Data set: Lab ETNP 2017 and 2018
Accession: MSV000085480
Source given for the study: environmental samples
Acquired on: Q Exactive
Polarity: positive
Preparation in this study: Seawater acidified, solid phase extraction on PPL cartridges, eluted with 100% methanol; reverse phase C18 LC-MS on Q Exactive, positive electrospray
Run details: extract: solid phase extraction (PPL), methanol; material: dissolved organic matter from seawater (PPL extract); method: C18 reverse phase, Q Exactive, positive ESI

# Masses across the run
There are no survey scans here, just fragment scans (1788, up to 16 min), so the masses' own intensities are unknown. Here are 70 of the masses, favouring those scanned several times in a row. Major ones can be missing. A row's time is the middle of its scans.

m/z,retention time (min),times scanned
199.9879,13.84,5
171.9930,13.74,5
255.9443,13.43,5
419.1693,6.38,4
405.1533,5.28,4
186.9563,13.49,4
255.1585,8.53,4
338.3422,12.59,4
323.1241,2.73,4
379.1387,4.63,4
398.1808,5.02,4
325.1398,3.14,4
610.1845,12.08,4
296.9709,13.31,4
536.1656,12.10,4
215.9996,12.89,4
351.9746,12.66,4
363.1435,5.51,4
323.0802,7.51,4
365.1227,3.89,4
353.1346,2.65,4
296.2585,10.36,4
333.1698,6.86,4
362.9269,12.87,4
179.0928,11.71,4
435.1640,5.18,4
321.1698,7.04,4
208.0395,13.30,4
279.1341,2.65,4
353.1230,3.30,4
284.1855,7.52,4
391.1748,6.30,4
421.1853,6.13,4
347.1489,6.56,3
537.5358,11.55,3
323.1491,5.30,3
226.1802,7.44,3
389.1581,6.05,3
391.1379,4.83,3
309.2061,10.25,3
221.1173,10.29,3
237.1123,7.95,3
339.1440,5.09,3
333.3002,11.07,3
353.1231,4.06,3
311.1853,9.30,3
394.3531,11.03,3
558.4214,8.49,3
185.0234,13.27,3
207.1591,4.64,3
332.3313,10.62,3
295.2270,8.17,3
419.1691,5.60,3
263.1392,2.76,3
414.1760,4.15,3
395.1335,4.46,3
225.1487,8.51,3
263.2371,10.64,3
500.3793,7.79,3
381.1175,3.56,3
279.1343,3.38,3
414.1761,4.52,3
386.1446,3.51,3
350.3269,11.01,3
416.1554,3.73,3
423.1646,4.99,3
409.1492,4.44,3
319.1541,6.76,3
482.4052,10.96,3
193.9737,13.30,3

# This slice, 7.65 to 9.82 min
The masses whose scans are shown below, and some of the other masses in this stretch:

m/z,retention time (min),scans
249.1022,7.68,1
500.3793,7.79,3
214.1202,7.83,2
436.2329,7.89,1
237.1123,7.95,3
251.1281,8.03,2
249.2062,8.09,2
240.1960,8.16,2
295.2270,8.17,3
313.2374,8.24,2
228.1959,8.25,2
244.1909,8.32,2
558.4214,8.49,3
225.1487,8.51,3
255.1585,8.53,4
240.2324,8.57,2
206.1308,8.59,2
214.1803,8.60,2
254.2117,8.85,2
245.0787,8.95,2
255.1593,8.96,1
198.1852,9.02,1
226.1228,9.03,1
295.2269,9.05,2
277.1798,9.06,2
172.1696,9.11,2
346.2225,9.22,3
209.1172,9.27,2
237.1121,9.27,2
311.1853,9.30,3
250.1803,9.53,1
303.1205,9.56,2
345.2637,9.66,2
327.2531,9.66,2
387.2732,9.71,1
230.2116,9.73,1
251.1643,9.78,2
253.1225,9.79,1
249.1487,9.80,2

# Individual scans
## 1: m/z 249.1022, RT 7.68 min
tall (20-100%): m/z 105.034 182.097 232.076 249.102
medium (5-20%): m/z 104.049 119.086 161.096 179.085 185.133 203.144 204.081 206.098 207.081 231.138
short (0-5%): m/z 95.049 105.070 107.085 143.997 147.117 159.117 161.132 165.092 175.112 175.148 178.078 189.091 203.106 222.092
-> C16H13N2O+; most likely C16H12N2O as [M+H]+. No structure assigned. Confidence 0.93.
Ranked candidates for C16H12N2O [M+H]+:
  2-cyano-3,3-diphenylprop-2-enamide, N#CC(C(N)=O)=C(c1ccccc1)c1ccccc1 (0.51)
  5-imino-3,4-diphenylpyrrol-2-one, N=C1NC(=O)C(c2ccccc2)=C1c1ccccc1 (0.03)
  other (0.46)
Peak assignments:
  95.049 C6H7O+ (loss of C10H6N2)
  104.049 C7H6N+ (loss of C9H7NO)
  105.034 C7H5O+ (loss of C9H8N2)
  179.085 C14H11+ (loss of C2H2N2O)
  182.097 C13H12N+ (loss of C3HNO)
  204.081 C15H10N+ (loss of CH3NO)
  207.081 C15H11O+ (loss of CH2N2)
  222.092 C15H12NO+ (loss of HCN)
  232.076 C16H10NO+ (loss of NH3)
  249.102 C16H13N2O+ (precursor)

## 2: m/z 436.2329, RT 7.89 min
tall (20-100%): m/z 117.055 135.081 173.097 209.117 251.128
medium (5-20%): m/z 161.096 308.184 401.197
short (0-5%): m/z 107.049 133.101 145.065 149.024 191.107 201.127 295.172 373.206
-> C23H34NO7+; most likely C23H30O7 as [M+NH4]+. No structure assigned. Confidence 0.98. Likely class: Benzene and substituted derivatives.
Ranked candidates for C23H30O7 [M+NH4]+:
  CC(=O)OCC(O)COc1ccc(C(C)(C)c2ccc(OCC(O)CO)cc2)cc1 (in silico) (0.20)
  CC(=O)OC(CO)COc1ccc(C(C)(C)c2ccc(OCC(O)CO)cc2)cc1 (in silico) (0.04)
  other (0.76)
Peak assignments:
  107.049 C7H7O+
  117.055 C5H9O3+
  135.081 C9H11O+
  149.024 C8H5O3+
  161.096 C11H13O+
  173.097 C12H13O+
  209.117 C12H17O3+
  251.128 C14H19O4+ (loss of C9H15NO3)
  401.197 C23H29O6+ (loss of H2O + NH3)

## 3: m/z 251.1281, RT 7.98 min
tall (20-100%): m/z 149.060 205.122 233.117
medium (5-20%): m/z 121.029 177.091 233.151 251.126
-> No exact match. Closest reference: Terrecyclic Acid, C=C1C(=O)CC2C3CCC(C(=O)O)C12CC3(C)C ([M+H]+ 249.1485), shifted by +1.9793 (+O -CH2). 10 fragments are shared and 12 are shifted. So [M+H]+ of C14H18O4. The formula is firmer than the structure.
Peak assignments:
  149.060 C9H9O2+ (loss of C5H10O2)
  177.091 C11H13O2+ (loss of C3H6O2)
  205.122 C13H17O2+ (loss of CH2O2)
  233.117 C14H17O3+ (loss of H2O)
  251.126 C14H19O4+ (precursor)

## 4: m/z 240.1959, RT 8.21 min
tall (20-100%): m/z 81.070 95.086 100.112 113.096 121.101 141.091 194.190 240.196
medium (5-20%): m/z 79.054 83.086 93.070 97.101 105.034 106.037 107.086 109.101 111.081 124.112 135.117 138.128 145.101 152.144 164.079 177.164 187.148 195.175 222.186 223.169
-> The ion is C14H26NO2+. Confidence 0.98.
Peak assignments:
  79.054 C6H7+ (loss of C8H19NO2)
  81.070 C6H9+ (loss of C8H17NO2)
  83.086 C6H11+ (loss of C8H15NO2)
  93.070 C7H9+ (loss of C7H17NO2)
  95.086 C7H11+ (loss of C7H15NO2)
  97.101 C7H13+ (loss of C7H13NO2)
  100.112 C6H14N+ (loss of C8H12O2)
  105.034 C7H5O+
  107.086 C8H11+ (loss of C6H15NO2)
  109.101 C8H13+ (loss of C6H13NO2)
  111.081 C7H11O+ (loss of C7H15NO)
  113.096 C7H13O+ (loss of C7H13NO)
  121.101 C9H13+ (loss of C5H13NO2)
  124.112 C8H14N+ (loss of C6H12O2)
  135.117 C10H15+ (loss of C4H11NO2)
  138.128 C9H16N+ (loss of C5H10O2)
  141.091 C8H13O2+ (loss of C6H13N)
  145.101 C11H13+
  152.144 C10H18N+ (loss of C4H8O2)
  177.164 C13H21+ (loss of CH5NO2)
  187.148 C14H19+ (loss of 2 H2O + NH3)
  194.190 C13H24N+ (loss of CH2O2)
  195.175 C13H23O+ (loss of CH3NO)
  222.186 C14H24NO+ (loss of H2O)
  223.169 C14H23O2+ (loss of NH3)
  240.196 C14H26NO2+ (precursor)

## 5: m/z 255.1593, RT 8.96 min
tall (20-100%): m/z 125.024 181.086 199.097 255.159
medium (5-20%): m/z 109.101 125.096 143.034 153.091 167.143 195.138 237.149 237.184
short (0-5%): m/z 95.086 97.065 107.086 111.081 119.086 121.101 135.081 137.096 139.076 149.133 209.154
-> The ion is C14H23O4+. Confidence 0.99.
Peak assignments:
  95.086 C7H11+ (loss of C7H12O4)
  109.101 C8H13+ (loss of C6H10O4)
  121.101 C9H13+ (loss of C5H10O4)
  125.024 C6H5O3+ (loss of C8H18O)
  125.096 C8H13O+ (loss of C6H10O3)
  137.096 C9H13O+ (loss of C5H10O3)
  139.076 C8H11O2+ (loss of C6H12O2)
  143.034 C6H7O4+ (loss of C8H16)
  153.091 C9H13O2+ (loss of C5H10O2)
  167.143 C11H19O+ (loss of C3H4O3)
  181.086 C10H13O3+ (loss of C4H10O)
  195.138 C12H19O2+ (loss of C2H4O2)
  199.097 C10H15O4+ (loss of C4H8)
  237.149 C14H21O3+ (loss of H2O)
  255.159 C14H23O4+ (precursor)

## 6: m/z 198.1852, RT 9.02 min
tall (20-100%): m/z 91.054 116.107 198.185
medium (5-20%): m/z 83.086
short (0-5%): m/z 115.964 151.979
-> C12H24NO+; most likely C12H23NO as [M+H]+. No structure assigned. Confidence 0.98.
Ranked candidates for C12H23NO [M+H]+:
  N-cyclohexylhexanamide, CCCCCC(=O)NC1CCCCC1 (0.23)
  other (0.77)
Peak assignments:
  83.086 C6H11+ (loss of C6H13NO)
  91.054 C7H7+
  116.107 C6H14NO+ (loss of C6H10)
  198.185 C12H24NO+ (precursor)

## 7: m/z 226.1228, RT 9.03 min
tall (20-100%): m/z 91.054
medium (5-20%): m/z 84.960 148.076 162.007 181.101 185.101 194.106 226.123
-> The ion is C15H16NO+. Confidence 0.98.
Peak assignments:
  91.054 C7H7+ (loss of C8H9NO)
  148.076 C9H10NO+ (loss of C6H6)
  181.101 C14H13+ (loss of CH3NO)
  226.123 C15H16NO+ (precursor)

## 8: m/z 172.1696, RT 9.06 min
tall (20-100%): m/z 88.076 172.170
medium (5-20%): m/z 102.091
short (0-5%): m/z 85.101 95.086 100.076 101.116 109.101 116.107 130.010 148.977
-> C10H22NO+; most likely C10H21NO as [M+H]+. No structure assigned. Confidence 0.99.
Ranked candidates for C10H21NO [M+H]+:
  Decanamide, CCCCCCCCCC(N)=O (0.20)
  other (0.80)
Peak assignments:
  85.101 C6H13+ (loss of C4H9NO)
  88.076 C4H10NO+ (loss of C6H12)
  100.076 C5H10NO+ (loss of C5H12)
  102.091 C5H12NO+ (loss of C5H10)
  109.101 C8H13+
  116.107 C6H14NO+ (loss of C4H8)
  172.170 C10H22NO+ (precursor)

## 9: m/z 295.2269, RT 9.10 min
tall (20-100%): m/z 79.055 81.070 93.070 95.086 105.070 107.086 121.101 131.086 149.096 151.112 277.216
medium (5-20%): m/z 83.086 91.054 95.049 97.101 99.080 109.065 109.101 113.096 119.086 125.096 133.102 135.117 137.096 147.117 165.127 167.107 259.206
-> The ion is C18H31O3+. Confidence 1.00.
Peak assignments:
  79.055 C6H7+
  81.070 C6H9+
  83.086 C6H11+
  91.054 C7H7+
  93.070 C7H9+
  95.049 C6H7O+
  95.086 C7H11+
  97.101 C7H13+ (loss of C11H18O3)
  99.080 C6H11O+ (loss of C12H20O2)
  105.070 C8H9+ (loss of C10H22O3)
  107.086 C8H11+ (loss of C10H20O3)
  109.065 C7H9O+ (loss of C11H22O2)
  109.101 C8H13+ (loss of C10H18O3)
  113.096 C7H13O+ (loss of C11H18O2)
  119.086 C9H11+ (loss of C9H20O3)
  121.101 C9H13+ (loss of C9H18O3)
  125.096 C8H13O+ (loss of C10H18O2)
  131.086 C10H11+
  133.102 C10H13+ (loss of C8H18O3)
  135.117 C10H15+ (loss of C8H16O3)
  137.096 C9H13O+ (loss of C9H18O2)
  147.117 C11H15+ (loss of C7H16O3)
  149.096 C10H13O+ (loss of C8H18O2)
  151.112 C10H15O+ (loss of C8H16O2)
  165.127 C11H17O+ (loss of C7H14O2)
  167.107 C10H15O2+ (loss of C8H16O)
  259.206 C18H27O+ (loss of 2 H2O)
  277.216 C18H29O2+ (loss of H2O)

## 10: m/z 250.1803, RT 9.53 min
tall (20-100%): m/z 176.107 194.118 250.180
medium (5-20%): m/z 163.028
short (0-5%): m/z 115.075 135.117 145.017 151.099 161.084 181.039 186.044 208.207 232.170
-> C15H24NO2+; most likely C15H23NO2 as [M+H]+. No structure assigned. Confidence 0.81.
Peak assignments:
  151.099 C9H13NO+•
  176.107 C11H14NO+ (loss of C4H10O)
  194.118 C11H16NO2+ (loss of C4H8)
  232.170 C15H22NO+ (loss of H2O)
  250.180 C15H24NO2+ (precursor)

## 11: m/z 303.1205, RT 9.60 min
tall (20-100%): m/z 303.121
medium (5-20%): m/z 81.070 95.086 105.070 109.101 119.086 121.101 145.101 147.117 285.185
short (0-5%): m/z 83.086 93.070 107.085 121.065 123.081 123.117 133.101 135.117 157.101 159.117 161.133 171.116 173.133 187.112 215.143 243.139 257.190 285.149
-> C15H20NaO5+; most likely C15H20O5 as [M+Na]+. No structure assigned. Confidence 0.91.
Ranked candidates for C15H20O5 [M+Na]+:
  Phaseic acid, CC(C=CC1(O)C2(C)COC1(C)CC(=O)C2)=CC(=O)O (0.04)
  CC(C)C1C2OC(=O)C1C1CCC3(C)C(=O)OC13C2O (0.03)
  Asperaculin A, CC1(C)CC2(C)COC(=O)C3OC(=O)C4(O)CCC1C324 (0.03)
  other (0.90)
Peak assignments:
  81.070 C6H9+
  83.086 C6H11+
  93.070 C7H9+
  95.086 C7H11+
  105.070 C8H9+ (loss of C7H11NaO5)
  107.085 C8H11+ (loss of C7H9NaO5)
  109.101 C8H13+ (loss of C7H7NaO5)
  119.086 C9H11+ (loss of C6H9NaO5)
  121.065 C8H9O+ (loss of C7H11NaO4)
  121.101 C9H13+ (loss of C6H7NaO5)
  123.081 C8H11O+ (loss of C7H9NaO4)
  123.117 C9H15+ (loss of C6H5NaO5)
  133.101 C10H13+ (loss of C5H7NaO5)
  135.117 C10H15+ (loss of C5H5NaO5)
  145.101 C11H13+ (loss of C4H7NaO5)
  147.117 C11H15+ (loss of C4H5NaO5)
  157.101 C12H13+ (loss of C3H7NaO5)
  159.117 C12H15+ (loss of C3H5NaO5)
  161.133 C12H17+ (loss of C3H3NaO5)
  171.116 C13H15+ (loss of C2H5NaO5)
  173.133 C13H17+ (loss of C2H3NaO5)
  187.112 C13H15O+ (loss of C2H5NaO4)
  303.121 C15H20NaO5+ (precursor)

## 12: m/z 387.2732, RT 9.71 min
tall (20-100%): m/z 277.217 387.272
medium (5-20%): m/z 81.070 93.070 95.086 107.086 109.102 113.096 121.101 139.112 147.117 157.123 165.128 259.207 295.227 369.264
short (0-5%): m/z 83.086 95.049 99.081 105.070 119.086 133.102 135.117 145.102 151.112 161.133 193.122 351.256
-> The ion is C21H39O6+. Confidence 0.97.
Peak assignments:
  81.070 C6H9+
  83.086 C6H11+
  93.070 C7H9+
  95.049 C6H7O+
  95.086 C7H11+
  99.081 C6H11O+
  105.070 C8H9+
  107.086 C8H11+
  109.102 C8H13+
  113.096 C7H13O+
  119.086 C9H11+
  121.101 C9H13+
  133.102 C10H13+
  135.117 C10H15+
  139.112 C9H15O+
  145.102 C11H13+
  147.117 C11H15+
  151.112 C10H15O+
  157.123 C9H17O2+
  161.133 C12H17+
  165.128 C11H17O+
  193.122 C12H17O2+
  259.207 C18H27O+
  277.217 C18H29O2+
  295.227 C18H31O3+ (loss of C3H8O3)
  369.264 C21H37O5+ (loss of H2O)
  387.272 C21H39O6+ (precursor)

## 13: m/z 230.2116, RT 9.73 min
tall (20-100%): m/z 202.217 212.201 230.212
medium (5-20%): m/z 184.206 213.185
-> C13H28NO2+; most likely C13H27NO2 as [M+H]+. No structure assigned. Confidence 0.98.
Peak assignments:
  184.206 C12H26N+ (loss of CH2O2)
  202.217 C12H28NO+ (loss of CO)
  212.201 C13H26NO+ (loss of H2O)
  213.185 C13H25O2+ (loss of NH3)
  230.212 C13H28NO2+ (precursor)

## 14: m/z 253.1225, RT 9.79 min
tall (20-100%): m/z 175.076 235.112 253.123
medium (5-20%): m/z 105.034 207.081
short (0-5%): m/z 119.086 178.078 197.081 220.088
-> C17H17O2+; most likely C17H16O2 as [M+H]+. No structure assigned. Confidence 0.99.
Peak assignments:
  105.034 C7H5O+ (loss of C10H12O)
  175.076 C11H11O2+ (loss of C6H6)
  207.081 C15H11O+ (loss of C2H6O)
  235.112 C17H15O+ (loss of H2O)
  253.123 C17H17O2+ (precursor)

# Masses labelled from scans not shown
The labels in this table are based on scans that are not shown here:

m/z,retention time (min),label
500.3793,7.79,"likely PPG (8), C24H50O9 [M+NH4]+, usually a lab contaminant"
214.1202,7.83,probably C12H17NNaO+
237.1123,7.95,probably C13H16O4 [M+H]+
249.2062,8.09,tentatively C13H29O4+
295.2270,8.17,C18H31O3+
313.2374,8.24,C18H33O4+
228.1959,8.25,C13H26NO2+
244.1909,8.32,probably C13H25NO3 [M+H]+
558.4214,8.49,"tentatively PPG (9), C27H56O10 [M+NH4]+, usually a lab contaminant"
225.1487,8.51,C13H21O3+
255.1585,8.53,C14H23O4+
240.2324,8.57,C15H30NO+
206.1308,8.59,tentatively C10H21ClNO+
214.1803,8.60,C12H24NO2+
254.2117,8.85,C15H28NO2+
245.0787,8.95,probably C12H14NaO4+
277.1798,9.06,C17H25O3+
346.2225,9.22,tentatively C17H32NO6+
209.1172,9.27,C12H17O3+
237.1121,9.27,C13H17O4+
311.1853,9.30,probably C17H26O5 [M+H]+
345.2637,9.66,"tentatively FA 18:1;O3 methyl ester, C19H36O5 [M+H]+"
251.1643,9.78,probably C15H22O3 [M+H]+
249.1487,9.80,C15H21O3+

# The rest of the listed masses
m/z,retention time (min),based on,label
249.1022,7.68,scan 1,probably C16H12N2O [M+H]+
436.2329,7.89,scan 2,probably C23H30O7 [M+NH4]+
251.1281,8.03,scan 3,probably C14H18O4 [M+H]+
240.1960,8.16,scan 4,C14H26NO2+
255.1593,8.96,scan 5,C14H23O4+
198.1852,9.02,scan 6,probably C12H23NO [M+H]+
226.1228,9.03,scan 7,C15H16NO+
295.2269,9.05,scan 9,C18H31O3+
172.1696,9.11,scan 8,probably C10H21NO [M+H]+
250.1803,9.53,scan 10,probably C15H23NO2 [M+H]+
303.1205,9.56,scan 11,probably C15H20O5 [M+Na]+
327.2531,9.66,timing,probably [M+H-H2O]+ of the molecule that gives 345.2637 (tentatively FA 18:1;O3 methyl ester)
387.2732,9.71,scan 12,C21H39O6+
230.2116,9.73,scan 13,probably C13H27NO2 [M+H]+
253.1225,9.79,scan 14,probably C17H16O2 [M+H]+

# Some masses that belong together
- At 9.66 min, 2 masses probably come from one molecule, tentatively FA 18:1;O3 methyl ester (C19H36O5): 345.2637 [M+H]+ and 327.2531 [M+H-H2O]+.